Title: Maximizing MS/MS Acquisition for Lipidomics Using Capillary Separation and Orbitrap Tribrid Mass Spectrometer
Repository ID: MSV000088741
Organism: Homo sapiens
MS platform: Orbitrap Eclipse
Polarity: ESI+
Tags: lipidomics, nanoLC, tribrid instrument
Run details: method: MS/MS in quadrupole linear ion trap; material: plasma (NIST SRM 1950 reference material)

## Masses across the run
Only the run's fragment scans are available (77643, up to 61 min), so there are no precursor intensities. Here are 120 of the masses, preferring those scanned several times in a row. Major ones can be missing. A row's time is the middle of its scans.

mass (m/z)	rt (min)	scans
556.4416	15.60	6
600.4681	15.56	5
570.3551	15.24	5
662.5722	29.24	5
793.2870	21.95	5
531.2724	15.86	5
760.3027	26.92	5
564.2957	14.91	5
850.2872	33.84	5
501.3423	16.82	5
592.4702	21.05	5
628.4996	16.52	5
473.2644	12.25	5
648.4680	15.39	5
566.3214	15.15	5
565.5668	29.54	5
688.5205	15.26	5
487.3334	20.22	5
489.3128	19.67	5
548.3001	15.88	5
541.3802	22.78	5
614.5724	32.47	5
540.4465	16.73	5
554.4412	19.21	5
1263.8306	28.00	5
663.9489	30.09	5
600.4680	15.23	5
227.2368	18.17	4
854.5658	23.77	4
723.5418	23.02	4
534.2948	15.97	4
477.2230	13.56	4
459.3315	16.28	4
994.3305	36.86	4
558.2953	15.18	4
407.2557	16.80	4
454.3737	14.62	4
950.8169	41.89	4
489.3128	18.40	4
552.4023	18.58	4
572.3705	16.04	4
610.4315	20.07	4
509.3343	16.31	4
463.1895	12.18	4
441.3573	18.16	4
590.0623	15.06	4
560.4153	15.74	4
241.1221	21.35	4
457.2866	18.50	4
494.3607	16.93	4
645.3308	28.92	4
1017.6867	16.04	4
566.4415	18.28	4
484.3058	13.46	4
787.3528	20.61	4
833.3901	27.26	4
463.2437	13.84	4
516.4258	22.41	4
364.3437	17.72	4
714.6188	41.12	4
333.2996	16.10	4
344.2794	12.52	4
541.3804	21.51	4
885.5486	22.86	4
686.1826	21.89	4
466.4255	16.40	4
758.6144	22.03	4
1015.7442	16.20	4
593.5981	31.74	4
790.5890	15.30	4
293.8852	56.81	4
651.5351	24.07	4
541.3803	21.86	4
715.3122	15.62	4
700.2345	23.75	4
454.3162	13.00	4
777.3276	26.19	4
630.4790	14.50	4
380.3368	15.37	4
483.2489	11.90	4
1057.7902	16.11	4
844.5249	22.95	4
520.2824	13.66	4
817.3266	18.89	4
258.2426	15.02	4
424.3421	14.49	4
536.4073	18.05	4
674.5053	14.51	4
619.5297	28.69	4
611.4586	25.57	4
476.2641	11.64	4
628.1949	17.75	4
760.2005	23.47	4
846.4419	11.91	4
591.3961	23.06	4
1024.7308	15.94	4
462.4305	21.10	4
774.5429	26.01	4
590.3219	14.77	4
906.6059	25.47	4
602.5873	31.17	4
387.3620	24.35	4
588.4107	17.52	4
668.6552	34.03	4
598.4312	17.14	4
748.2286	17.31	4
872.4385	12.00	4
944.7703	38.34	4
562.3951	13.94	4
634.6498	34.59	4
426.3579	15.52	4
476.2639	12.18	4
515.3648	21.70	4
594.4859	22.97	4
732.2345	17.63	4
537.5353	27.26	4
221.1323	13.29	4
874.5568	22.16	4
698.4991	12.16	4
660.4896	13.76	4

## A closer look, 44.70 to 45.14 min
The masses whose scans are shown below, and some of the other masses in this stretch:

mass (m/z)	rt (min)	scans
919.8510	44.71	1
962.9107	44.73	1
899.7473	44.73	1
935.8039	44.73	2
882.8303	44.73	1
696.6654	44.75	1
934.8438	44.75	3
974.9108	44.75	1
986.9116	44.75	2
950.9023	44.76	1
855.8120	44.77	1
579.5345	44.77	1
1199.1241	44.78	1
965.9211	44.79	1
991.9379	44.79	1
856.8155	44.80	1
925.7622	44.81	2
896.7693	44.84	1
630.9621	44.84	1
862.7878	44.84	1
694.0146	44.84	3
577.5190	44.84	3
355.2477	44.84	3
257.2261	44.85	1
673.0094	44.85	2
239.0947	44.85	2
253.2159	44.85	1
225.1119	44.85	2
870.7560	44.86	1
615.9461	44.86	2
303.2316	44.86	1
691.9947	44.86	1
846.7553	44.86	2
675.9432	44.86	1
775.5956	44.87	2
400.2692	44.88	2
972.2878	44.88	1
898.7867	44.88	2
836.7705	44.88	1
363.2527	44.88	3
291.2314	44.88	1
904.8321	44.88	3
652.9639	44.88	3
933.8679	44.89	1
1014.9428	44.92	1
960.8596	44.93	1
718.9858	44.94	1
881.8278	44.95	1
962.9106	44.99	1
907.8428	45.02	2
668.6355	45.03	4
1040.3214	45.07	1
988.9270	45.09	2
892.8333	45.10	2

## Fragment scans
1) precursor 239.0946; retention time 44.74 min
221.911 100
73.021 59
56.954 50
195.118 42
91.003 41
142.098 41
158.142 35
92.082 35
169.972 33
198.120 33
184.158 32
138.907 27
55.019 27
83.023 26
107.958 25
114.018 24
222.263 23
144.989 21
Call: Unassigned.

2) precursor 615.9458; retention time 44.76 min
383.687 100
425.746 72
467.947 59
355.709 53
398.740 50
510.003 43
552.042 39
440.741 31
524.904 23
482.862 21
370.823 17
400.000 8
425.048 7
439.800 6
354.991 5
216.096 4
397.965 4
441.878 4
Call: Reads as inorganic or metal-containing ion.

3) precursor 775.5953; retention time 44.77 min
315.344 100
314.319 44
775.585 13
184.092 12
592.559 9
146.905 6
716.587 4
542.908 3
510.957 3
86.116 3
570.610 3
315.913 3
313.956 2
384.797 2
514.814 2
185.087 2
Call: Tentative composition C42H84N2O8P+. Much of the strong signal is not assigned to this ion.

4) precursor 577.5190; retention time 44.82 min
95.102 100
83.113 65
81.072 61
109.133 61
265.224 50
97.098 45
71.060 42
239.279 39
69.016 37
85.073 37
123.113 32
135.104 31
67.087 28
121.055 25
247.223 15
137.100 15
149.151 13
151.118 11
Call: Tentative composition C37H69O4+.

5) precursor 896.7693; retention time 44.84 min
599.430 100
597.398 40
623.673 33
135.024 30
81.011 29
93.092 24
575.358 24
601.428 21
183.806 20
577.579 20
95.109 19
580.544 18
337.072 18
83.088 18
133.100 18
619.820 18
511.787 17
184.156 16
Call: Tentative composition C57H102NO6+.

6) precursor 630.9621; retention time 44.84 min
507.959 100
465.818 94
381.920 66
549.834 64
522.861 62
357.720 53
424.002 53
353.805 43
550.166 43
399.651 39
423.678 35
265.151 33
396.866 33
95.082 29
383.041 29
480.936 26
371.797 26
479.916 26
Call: Reads as inorganic or metal-containing ion.

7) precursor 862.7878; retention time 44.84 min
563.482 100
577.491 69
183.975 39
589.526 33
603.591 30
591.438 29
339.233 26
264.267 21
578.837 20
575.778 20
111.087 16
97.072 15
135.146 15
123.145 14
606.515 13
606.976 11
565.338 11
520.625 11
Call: Tentative composition C54H104NO6+. A better scan would help confirm this. Much of the strong signal is not assigned to this ion.

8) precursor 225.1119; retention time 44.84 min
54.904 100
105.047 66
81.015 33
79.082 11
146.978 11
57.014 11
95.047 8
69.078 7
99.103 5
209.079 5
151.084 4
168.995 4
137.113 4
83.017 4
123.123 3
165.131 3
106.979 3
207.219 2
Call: Composition C12H17O4+; not identified further. A better scan would help confirm this.

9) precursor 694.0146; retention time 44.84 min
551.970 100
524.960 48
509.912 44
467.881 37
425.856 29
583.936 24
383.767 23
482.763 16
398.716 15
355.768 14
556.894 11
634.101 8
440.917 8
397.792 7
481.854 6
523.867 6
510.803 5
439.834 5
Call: Reads as inorganic or metal-containing ion.

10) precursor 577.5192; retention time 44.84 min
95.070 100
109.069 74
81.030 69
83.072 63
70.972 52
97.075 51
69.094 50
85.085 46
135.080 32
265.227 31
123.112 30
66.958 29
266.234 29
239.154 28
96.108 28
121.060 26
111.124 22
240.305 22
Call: Composition C37H69O4+; not identified further. A better scan would help confirm this. Much of the strong signal is not assigned to this ion.

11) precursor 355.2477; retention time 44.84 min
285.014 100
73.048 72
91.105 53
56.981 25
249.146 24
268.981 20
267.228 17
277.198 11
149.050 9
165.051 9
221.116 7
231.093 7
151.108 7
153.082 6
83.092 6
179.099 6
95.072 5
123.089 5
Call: Reads as siloxane background ion. A better scan would help confirm this.

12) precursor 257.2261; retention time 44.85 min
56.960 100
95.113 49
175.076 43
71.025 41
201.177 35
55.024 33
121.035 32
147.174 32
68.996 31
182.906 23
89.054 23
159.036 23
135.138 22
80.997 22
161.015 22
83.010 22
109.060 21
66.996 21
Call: No confident match or formula.

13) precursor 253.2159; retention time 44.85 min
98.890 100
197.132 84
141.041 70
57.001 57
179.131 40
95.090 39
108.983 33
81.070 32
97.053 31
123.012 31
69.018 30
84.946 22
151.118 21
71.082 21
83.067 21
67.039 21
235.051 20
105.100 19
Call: No confident match or formula.

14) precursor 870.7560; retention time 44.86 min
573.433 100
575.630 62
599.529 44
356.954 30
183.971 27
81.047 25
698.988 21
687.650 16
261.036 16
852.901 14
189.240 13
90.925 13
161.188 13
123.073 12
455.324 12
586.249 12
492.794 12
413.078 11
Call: Tentative composition C55H100NO6+.

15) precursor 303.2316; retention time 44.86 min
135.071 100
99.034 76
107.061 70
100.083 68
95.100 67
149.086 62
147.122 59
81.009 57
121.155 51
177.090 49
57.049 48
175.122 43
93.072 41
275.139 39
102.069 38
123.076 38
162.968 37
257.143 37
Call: Tentative composition C20H31O2+. Much of the strong signal is not assigned to this ion.

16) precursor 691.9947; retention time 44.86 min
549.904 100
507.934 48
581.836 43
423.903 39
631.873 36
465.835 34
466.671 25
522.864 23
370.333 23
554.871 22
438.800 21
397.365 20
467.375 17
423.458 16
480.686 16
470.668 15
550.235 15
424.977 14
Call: Reads as inorganic or metal-containing ion.

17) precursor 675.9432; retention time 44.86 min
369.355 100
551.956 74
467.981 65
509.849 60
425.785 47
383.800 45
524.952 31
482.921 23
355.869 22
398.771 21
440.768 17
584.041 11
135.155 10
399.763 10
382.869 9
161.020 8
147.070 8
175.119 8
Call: Reads as inorganic or metal-containing ion.

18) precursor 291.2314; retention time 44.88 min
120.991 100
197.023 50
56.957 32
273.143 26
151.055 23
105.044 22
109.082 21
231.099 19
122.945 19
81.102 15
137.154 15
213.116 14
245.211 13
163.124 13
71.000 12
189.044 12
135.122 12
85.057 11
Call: Unknown.

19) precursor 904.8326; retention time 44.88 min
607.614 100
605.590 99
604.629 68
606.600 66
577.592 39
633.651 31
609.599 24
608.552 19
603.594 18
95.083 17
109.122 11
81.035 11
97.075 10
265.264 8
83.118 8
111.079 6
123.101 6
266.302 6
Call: Tentative composition C57H110NO6+.

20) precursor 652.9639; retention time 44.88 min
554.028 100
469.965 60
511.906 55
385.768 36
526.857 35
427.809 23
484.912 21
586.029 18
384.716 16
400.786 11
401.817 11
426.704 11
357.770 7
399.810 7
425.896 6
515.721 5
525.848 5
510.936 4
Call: Reads as inorganic or metal-containing ion.

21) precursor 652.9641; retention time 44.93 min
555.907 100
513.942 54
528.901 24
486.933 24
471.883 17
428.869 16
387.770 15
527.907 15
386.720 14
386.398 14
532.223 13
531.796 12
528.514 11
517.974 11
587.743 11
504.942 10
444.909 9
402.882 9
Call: Reads as inorganic or metal-containing ion.

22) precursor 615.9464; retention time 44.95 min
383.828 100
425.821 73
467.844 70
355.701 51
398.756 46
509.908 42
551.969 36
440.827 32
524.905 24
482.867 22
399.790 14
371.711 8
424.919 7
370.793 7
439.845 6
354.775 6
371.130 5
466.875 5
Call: Reads as inorganic or metal-containing ion.

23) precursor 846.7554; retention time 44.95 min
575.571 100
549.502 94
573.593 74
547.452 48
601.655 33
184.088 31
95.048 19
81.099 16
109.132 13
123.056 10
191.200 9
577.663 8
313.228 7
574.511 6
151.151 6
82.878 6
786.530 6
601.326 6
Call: Tentative composition C53H100NO6+.

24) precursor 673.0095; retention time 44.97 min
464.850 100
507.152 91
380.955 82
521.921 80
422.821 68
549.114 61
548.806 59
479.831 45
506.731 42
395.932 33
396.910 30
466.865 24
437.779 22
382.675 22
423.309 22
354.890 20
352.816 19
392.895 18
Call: Reads as inorganic or metal-containing ion.

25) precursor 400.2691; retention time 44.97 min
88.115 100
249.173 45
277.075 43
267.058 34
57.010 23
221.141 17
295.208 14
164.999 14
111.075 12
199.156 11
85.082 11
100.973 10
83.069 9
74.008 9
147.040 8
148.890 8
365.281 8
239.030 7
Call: Tentative composition C21H38NO6+. A better scan would help confirm this. Much of the strong signal is not assigned to this ion.

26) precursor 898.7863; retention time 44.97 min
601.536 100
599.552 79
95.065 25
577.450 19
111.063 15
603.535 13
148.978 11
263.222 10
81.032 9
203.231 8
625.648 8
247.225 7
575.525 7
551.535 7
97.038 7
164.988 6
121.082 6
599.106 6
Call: Composition C57H104NO6+; not identified further.

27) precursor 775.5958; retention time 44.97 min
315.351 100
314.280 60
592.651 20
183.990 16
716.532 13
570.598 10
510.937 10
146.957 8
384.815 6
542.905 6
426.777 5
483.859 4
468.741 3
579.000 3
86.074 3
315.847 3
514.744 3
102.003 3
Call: Tentative composition C42H84N2O8P+.

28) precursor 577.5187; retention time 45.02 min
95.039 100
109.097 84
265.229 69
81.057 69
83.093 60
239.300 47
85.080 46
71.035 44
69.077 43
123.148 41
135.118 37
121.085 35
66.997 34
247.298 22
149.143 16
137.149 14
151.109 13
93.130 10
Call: Tentative composition C37H69O4+.

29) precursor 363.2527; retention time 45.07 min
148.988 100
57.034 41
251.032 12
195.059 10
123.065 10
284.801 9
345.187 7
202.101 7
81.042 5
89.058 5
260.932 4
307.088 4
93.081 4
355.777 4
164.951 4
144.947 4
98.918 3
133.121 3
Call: Tentative composition C22H35O4+. Much of the strong signal is not assigned to this ion.

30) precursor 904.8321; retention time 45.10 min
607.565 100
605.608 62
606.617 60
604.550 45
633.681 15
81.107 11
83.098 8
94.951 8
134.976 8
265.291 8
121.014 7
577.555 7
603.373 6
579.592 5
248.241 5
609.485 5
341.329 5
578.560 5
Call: Composition C57H110NO6+; not identified further. Class: Glycerolipids.
Peaks:
  577.555 C38H73O3+
  604.550 C35H74NO6+
  606.617 C40H80NO2+
  607.565 C39H75O4+

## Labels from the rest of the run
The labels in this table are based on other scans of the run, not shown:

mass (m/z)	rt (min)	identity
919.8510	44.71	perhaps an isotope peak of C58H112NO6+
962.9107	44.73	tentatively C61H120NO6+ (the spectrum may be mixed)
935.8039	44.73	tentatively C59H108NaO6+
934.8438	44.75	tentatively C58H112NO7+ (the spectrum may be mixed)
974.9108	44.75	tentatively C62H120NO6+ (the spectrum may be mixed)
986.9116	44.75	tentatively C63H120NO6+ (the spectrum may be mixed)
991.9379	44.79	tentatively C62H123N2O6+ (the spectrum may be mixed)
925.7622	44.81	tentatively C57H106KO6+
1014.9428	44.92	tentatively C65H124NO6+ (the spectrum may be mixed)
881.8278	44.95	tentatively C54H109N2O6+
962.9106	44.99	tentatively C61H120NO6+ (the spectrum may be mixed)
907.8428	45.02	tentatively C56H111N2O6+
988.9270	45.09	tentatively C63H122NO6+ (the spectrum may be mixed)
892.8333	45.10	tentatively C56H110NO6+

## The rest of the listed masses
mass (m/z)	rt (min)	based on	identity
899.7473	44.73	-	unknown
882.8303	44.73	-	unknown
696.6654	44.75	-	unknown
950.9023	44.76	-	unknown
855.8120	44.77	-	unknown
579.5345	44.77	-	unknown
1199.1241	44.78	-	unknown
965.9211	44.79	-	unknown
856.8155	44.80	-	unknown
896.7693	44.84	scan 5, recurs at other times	tentatively C57H102NO6+ (perhaps background, or a peak's tail)
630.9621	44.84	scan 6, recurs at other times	probably an inorganic or metal-containing ion (perhaps background, or a peak's tail)
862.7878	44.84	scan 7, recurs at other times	tentatively C54H104NO6+ (the spectrum may be mixed) (perhaps background, or a peak's tail)
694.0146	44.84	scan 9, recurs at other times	probably an inorganic or metal-containing ion (perhaps background, or a peak's tail)
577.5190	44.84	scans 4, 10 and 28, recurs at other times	tentatively C37H69O4+ (perhaps background, or a peak's tail)
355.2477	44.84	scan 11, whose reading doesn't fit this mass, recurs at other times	unknown (perhaps background, or a peak's tail)
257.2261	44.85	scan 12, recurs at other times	unknown (perhaps background, or a peak's tail)
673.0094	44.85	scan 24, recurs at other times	probably an inorganic or metal-containing ion (perhaps background, or a peak's tail)
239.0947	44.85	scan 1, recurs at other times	unknown (perhaps background, or a peak's tail)
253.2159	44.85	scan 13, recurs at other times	unknown (perhaps background, or a peak's tail)
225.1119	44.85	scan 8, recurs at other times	probably C12H17O4+ (perhaps background, or a peak's tail)
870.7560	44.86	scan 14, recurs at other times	tentatively C55H100NO6+ (perhaps background, or a peak's tail)
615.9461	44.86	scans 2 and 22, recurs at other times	probably an inorganic or metal-containing ion (perhaps background, or a peak's tail)
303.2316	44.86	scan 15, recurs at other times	tentatively C20H31O2+ (the spectrum may be mixed) (perhaps background, or a peak's tail)
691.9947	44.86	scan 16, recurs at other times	probably an inorganic or metal-containing ion (perhaps background, or a peak's tail)
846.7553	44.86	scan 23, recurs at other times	tentatively C53H100NO6+ (perhaps background, or a peak's tail)
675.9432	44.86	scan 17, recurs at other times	probably an inorganic or metal-containing ion (perhaps background, or a peak's tail)
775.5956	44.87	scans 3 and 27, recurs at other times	tentatively C42H84N2O8P+ (the spectrum may be mixed) (perhaps background, or a peak's tail)
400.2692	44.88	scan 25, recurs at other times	tentatively C21H38NO6+ (the spectrum may be mixed) (perhaps background, or a peak's tail)
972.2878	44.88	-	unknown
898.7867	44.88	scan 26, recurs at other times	probably C57H104NO6+ (perhaps background, or a peak's tail)
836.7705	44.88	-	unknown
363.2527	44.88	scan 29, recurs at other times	tentatively C22H35O4+ (the spectrum may be mixed) (perhaps background, or a peak's tail)
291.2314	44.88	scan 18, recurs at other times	unknown (perhaps background, or a peak's tail)
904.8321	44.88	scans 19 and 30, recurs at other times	tentatively C57H110NO6+ (perhaps background, or a peak's tail)
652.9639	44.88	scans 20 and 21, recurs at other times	probably an inorganic or metal-containing ion (perhaps background, or a peak's tail)
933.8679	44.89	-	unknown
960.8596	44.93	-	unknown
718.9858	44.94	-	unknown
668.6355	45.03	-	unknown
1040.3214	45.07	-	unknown